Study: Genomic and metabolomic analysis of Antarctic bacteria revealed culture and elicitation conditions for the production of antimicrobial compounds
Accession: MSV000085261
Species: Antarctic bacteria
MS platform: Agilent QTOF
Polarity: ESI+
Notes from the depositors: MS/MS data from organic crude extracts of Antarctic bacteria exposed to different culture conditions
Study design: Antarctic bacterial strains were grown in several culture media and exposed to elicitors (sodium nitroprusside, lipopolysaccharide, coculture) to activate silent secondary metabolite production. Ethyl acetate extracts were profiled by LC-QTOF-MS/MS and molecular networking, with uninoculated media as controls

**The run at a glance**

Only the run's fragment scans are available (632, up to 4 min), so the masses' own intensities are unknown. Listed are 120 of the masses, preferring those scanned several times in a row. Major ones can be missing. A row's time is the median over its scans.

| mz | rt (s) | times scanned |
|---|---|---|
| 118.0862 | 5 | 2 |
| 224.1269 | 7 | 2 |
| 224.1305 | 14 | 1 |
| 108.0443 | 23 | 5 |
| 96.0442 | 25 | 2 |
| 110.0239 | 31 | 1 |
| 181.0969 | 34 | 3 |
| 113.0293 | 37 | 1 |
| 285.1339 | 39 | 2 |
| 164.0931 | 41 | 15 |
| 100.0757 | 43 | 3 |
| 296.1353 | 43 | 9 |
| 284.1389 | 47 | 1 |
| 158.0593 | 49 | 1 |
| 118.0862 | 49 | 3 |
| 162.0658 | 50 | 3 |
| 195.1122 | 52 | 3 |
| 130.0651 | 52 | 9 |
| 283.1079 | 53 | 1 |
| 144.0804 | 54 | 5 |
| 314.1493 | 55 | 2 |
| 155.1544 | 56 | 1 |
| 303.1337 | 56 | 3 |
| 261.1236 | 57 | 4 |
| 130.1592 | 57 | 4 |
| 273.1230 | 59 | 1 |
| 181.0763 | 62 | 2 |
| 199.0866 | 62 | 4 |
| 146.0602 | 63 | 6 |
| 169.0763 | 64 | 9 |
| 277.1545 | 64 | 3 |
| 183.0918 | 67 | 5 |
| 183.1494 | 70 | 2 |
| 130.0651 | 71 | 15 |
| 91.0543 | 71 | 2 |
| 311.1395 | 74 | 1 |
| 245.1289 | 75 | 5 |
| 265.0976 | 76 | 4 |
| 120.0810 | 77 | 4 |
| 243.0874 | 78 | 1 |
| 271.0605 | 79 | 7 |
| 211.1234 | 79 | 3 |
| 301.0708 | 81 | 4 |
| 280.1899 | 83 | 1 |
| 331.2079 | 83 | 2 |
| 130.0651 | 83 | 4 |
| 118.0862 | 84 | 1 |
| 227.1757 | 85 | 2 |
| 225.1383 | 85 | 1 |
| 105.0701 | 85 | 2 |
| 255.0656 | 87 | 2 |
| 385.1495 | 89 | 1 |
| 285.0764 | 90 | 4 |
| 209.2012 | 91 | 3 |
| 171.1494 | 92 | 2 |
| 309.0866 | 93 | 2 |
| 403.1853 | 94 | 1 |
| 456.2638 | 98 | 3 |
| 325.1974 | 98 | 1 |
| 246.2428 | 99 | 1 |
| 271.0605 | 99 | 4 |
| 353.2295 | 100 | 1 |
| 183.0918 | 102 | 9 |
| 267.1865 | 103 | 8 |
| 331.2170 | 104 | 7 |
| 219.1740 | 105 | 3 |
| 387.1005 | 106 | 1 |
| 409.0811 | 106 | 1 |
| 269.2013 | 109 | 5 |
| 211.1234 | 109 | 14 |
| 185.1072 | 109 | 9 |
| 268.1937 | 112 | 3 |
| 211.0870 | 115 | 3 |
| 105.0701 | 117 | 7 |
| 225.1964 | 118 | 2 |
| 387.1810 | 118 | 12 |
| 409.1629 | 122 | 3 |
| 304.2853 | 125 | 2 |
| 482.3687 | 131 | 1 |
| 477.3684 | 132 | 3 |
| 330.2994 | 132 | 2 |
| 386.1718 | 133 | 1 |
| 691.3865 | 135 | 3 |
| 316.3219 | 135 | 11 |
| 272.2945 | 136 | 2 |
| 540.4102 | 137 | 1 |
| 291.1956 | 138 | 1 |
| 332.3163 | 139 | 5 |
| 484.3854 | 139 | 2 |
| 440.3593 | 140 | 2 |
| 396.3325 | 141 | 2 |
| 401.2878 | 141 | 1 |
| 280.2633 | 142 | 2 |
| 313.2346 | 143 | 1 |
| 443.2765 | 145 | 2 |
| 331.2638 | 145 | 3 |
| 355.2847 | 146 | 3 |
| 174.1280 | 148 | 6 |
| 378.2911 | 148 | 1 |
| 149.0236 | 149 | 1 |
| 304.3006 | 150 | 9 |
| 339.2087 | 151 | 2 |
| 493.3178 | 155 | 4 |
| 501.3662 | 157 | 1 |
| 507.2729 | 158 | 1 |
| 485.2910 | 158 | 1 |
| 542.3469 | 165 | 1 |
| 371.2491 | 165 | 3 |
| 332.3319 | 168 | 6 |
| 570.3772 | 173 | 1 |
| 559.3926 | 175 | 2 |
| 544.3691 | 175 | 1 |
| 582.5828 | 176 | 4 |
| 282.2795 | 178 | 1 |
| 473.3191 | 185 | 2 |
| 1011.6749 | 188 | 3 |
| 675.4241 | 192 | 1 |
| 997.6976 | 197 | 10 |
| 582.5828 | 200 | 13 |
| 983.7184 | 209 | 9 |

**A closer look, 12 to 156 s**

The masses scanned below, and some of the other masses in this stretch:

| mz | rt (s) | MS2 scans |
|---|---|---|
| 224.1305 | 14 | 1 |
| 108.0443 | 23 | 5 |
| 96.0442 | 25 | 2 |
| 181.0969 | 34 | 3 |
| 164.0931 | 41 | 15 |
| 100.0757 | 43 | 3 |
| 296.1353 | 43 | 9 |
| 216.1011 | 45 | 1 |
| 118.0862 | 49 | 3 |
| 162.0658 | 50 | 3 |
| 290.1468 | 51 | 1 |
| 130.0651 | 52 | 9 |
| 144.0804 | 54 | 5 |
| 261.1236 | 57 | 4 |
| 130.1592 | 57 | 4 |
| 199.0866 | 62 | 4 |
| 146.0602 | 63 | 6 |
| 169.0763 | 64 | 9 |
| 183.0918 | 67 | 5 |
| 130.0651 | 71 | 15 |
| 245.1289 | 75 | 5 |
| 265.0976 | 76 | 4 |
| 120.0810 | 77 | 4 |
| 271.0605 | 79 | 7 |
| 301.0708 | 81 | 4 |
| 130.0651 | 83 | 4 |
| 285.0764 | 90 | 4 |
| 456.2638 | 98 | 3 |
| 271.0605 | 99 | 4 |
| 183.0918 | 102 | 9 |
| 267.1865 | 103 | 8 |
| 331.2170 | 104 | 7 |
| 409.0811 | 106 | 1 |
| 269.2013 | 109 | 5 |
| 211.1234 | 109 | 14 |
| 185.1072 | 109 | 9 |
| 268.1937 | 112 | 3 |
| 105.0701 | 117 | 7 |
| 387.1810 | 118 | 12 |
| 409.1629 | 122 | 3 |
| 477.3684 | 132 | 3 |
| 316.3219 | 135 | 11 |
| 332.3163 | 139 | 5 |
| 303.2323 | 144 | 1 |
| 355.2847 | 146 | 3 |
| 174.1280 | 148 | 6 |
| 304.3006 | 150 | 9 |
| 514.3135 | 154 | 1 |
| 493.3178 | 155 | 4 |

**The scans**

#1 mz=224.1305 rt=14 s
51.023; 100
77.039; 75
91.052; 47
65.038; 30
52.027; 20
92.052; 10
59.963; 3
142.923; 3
Small ions: 51.023 C4H3+.

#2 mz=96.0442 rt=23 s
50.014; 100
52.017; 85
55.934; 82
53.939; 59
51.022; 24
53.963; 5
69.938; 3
[M+H]+ of C5H5NO; best candidate, uncertain: 2-Pyridone, O=c1cccc[nH]1.
Peak formulas, by exact mass:
- 51.022 C4H3+ loss of CH3NO
- 52.017 C3H2N+ loss of C2H4O
Candidates for C5H5NO [M+H]+, with the chance of each:
- 2-Pyridone, O=c1cccc[nH]1 0.51
- not listed 0.49

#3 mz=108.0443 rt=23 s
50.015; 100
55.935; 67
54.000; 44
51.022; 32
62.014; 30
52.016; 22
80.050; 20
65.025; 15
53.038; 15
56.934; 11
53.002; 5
Likely formula C6H5NO ([M+H]+, ion C6H6NO+).
Peak formulas, by exact mass:
- 51.022 C4H3+ loss of C2H3NO
- 52.016 C3H2N+ loss of C3H4O
- 53.002 C3HO+ loss of C3H5N
- 53.038 C4H5+ loss of C2HNO
- 80.050 C5H6N+ loss of CO

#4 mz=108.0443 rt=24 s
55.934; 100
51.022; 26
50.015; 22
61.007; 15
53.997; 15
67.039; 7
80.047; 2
Likely formula C6H5NO ([M+H]+, ion C6H6NO+). Much of the strong signal is not assigned to this ion.

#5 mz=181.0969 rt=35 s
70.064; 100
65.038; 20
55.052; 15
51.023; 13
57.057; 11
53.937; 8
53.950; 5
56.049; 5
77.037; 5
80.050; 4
Composition C9H13N2O2+; not identified further.
Peak formulas, by exact mass:
- 51.023 C4H3+
- 55.052 C4H7+
- 56.049 C3H6N+
- 65.038 C5H5+
- 70.064 C4H8N+

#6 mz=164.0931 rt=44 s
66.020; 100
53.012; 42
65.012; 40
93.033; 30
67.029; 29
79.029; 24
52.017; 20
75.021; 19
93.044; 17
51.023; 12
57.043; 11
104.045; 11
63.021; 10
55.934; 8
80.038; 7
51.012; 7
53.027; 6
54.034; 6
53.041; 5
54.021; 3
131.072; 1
Composition C7H10N5+; not identified further.
Peak formulas, by exact mass:
- 51.023 C4H3+
- 52.017 C3H2N+
- 53.012 C2HN2+
- 54.034 C3H4N+
- 57.043 C2H5N2+
- 65.012 C3HN2+ loss of C4H9N3
- 67.029 C3H3N2+ loss of C4H7N3
- 79.029 C4H3N2+ loss of C3H7N3
- 93.044 C5H5N2+ loss of C2H5N3

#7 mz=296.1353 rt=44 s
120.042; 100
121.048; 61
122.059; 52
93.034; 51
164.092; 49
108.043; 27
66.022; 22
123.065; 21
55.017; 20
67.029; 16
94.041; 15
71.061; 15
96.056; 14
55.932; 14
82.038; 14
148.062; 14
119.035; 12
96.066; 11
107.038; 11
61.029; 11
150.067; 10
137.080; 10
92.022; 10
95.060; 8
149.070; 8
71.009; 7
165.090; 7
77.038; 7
Level 3: C12H17N5O4 | [M+H]+ | N6,N6-Dimethyladenosine or isomer | c1nc(N(C)C)c2ncn(C3OC(CO)C(O)C3O)c2n1.
Peak formulas, by exact mass:
- 55.017 C3H3O+
- 67.029 C3H3N2+
- 71.061 C3H7N2+
- 82.038 C3H4N3+
- 93.034 C6H5O+
- 95.060 C5H7N2+
- 96.056 C4H6N3+
- 121.048 C4H9O4+
- 122.059 C7H8NO+
- 137.080 C5H13O4+
- 148.062 C6H6N5+
- 149.070 C8H9N2O+
- 164.092 C7H10N5+

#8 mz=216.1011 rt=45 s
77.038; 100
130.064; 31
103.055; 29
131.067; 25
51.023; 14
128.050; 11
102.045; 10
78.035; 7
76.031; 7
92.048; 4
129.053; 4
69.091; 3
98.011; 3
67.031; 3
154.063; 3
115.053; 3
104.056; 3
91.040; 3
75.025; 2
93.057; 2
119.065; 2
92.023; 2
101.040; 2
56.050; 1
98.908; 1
Tentative composition C13H14NO2+.
Peak formulas, by exact mass:
- 51.023 C4H3+
- 77.038 C6H5+
- 78.035 C5H4N+
- 92.048 C6H6N+
- 103.055 C8H7+
- 128.050 C9H6N+ loss of C4H8O2
- 130.064 C9H8N+ loss of C4H6O2

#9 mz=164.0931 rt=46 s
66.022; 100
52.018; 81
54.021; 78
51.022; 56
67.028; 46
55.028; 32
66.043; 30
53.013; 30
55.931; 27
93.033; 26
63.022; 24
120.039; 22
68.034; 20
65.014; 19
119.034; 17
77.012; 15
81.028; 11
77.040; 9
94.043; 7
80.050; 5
Composition C7H10N5+; not identified further.
Peak formulas, by exact mass:
- 51.022 C4H3+
- 52.018 C3H2N+
- 53.013 C2HN2+
- 55.028 C2H3N2+
- 65.014 C3HN2+ loss of C4H9N3
- 77.012 C4HN2+ loss of C3H9N3
- 80.050 C5H6N+ loss of C2H4N4
- 119.034 C5H3N4+ loss of C2H7N

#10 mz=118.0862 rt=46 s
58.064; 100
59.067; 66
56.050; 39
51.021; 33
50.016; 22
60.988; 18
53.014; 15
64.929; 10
Composition C5H12NO2+; not identified further.
Peak formulas, by exact mass:
- 51.021 C4H3+
- 56.050 C3H6N+ loss of C2H6O2
- 58.064 C3H8N+ loss of C2H4O2

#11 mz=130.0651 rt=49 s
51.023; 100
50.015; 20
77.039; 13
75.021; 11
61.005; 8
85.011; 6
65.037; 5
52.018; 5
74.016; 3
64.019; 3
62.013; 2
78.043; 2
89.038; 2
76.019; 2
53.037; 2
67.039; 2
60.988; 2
[M+H]+ of C9H7N. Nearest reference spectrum Quinoline, c1ccc2ncccc2c1; the fit is partial, so an isomer is as likely.
Peak formulas, by exact mass:
- 51.023 C4H3+ loss of C5H5N
- 77.039 C6H5+ loss of C3H3N

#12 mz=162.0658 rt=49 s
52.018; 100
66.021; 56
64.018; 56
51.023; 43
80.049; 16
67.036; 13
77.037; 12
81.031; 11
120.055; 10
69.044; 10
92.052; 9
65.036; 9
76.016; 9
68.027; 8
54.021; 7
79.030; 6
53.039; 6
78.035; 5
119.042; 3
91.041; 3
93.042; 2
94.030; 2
Composition C8H8N3O+; not identified further.
Peak formulas, by exact mass:
- 51.023 C4H3+
- 52.018 C3H2N+
- 53.039 C4H5+
- 64.018 C4H2N+ loss of C4H6N2O
- 69.044 C3H5N2+ loss of C5H3NO
- 77.037 C6H5+ loss of C2H3N3O
- 78.035 C5H4N+ loss of C3H4N2O
- 79.030 C4H3N2+ loss of C4H5NO
- 80.049 C5H6N+ loss of C3H2N2O
- 120.055 C6H6N3+ loss of C2H2O

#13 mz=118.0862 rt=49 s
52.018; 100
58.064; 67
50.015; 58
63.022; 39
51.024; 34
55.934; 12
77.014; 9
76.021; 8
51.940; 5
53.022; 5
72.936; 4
Composition C5H12NO2+; not identified further. Likely class: Carboxylic acids and derivatives.
Peak formulas, by exact mass:
- 51.024 C4H3+
- 52.018 C3H2N+
- 58.064 C3H8N+ loss of C2H4O2

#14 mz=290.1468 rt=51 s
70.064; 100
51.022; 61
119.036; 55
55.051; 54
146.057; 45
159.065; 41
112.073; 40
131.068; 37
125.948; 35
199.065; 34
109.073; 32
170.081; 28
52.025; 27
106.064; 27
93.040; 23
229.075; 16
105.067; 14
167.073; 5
Tentative composition C13H21N3NaO3+. Another ion of the same compound would help confirm this.
Peak formulas, by exact mass:
- 70.064 C4H8N+
- 106.064 C7H8N+
- 109.073 C4H10N2Na+
- 112.073 C4H11NNaO+
- 146.057 C7H9NNaO+
- 170.081 C8H12NO3+

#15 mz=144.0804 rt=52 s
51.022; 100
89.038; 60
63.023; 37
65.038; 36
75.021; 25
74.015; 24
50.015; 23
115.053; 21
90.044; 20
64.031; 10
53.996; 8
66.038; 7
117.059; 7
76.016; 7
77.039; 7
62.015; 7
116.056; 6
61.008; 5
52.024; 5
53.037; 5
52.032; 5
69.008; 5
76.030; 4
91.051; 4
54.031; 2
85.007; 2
Composition C10H10N+; not identified further.
Peak formulas, by exact mass:
- 51.022 C4H3+ loss of C6H7N
- 53.037 C4H5+ loss of C6H5N
- 63.023 C5H3+ loss of C5H7N
- 65.038 C5H5+ loss of C5H5N
- 77.039 C6H5+ loss of C4H5N
- 89.038 C7H5+ loss of C3H5N
- 115.053 C9H7+ loss of CH3N

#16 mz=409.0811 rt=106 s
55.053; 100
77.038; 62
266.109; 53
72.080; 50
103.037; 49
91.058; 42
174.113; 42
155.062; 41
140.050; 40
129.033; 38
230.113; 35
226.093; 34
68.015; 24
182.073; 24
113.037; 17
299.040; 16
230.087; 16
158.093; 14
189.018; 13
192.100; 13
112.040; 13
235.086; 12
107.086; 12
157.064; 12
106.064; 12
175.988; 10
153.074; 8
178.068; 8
Candidate ion formulas, none certain: C19H18N2NaO5S+ 0.09. Small ions: 112.040 C5H6NO2+, 107.086 C8H11+, 103.037 C4H7O3+, 72.080 C4H10N+, 55.053 C4H7+.

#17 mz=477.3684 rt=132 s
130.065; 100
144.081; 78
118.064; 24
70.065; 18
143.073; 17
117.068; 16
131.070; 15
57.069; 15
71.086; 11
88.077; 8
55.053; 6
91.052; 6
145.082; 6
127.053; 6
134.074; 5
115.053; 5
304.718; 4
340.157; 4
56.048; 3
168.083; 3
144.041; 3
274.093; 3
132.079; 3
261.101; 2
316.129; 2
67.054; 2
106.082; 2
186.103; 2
Candidate ion formulas, none certain: C28H49N2O4+ 0.26. Small ions: 144.081 C10H10N+, 88.077 C4H10NO+, 71.086 C5H11+, 70.065 C4H8N+, 57.069 C4H9+, 55.053 C4H7+.

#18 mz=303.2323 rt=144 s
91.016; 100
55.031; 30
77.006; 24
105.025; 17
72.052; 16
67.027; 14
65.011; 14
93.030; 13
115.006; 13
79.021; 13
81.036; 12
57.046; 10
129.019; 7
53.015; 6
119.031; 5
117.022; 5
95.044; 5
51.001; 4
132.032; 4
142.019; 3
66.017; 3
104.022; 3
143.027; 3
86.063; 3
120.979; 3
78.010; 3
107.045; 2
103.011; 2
Small ions: 67.027 C3H3N2+, 57.046 C2H5N2+.

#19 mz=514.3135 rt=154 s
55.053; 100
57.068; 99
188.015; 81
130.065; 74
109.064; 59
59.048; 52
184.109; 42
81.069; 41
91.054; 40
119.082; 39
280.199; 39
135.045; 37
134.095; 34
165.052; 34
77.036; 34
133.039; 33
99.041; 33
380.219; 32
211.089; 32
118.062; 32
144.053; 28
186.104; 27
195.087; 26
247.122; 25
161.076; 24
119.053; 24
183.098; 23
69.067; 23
Small ions: 130.065 C9H8N+, 59.048 C3H7O+, 57.068 C4H9+, 55.053 C4H7+.

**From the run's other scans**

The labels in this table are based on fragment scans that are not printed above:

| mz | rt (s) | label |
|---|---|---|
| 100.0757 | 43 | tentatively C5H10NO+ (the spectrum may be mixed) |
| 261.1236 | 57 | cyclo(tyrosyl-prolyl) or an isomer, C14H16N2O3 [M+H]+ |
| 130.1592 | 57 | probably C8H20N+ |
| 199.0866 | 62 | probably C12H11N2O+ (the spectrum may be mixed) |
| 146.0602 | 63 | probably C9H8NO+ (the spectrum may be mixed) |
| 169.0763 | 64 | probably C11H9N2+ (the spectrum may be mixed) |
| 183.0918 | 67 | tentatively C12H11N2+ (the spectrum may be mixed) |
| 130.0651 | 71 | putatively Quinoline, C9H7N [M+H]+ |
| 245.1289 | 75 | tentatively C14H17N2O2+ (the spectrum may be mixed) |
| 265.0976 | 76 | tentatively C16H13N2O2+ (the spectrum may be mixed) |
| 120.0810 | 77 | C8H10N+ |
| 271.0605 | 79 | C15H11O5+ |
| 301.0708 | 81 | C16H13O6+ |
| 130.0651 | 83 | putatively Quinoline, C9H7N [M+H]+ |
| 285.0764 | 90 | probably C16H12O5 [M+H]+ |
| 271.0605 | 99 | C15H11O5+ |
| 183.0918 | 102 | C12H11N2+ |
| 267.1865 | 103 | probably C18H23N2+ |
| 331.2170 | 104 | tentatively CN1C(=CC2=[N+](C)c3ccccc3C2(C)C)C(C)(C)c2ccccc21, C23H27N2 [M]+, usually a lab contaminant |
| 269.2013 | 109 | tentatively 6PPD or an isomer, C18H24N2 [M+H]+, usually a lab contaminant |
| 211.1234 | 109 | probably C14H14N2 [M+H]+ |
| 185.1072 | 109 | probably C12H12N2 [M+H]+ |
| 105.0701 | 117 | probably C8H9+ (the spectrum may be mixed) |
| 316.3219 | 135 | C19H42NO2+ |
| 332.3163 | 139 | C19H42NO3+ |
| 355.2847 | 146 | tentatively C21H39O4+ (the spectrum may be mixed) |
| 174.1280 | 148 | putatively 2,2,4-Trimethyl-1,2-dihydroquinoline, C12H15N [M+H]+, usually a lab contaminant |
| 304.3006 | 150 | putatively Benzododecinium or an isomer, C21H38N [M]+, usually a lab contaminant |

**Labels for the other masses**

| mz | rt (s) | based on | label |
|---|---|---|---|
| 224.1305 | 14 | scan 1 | no label |
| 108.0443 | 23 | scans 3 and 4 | probably C6H5NO [M+H]+ |
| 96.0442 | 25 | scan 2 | tentatively 2-Pyridone, C5H5NO [M+H]+ |
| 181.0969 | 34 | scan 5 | C9H13N2O2+ |
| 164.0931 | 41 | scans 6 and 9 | C7H10N5+ |
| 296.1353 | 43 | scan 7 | tentatively N6,N6-Dimethyladenosine or an isomer, C12H17N5O4 [M+H]+ |
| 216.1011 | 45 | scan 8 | tentatively C13H14NO2+ |
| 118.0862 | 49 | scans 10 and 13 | C5H12NO2+ |
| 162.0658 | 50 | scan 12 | C8H8N3O+ |
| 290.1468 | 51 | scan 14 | tentatively C13H21N3NaO3+ |
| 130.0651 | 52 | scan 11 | tentatively Quinoline or an isomer, C9H7N [M+H]+ |
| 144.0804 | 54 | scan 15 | C10H10N+ |
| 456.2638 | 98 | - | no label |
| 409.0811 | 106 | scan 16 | no label |
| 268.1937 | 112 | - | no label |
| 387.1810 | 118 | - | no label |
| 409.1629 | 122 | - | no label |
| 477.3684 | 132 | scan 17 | no label |
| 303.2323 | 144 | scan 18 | no label |
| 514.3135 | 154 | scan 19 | no label |
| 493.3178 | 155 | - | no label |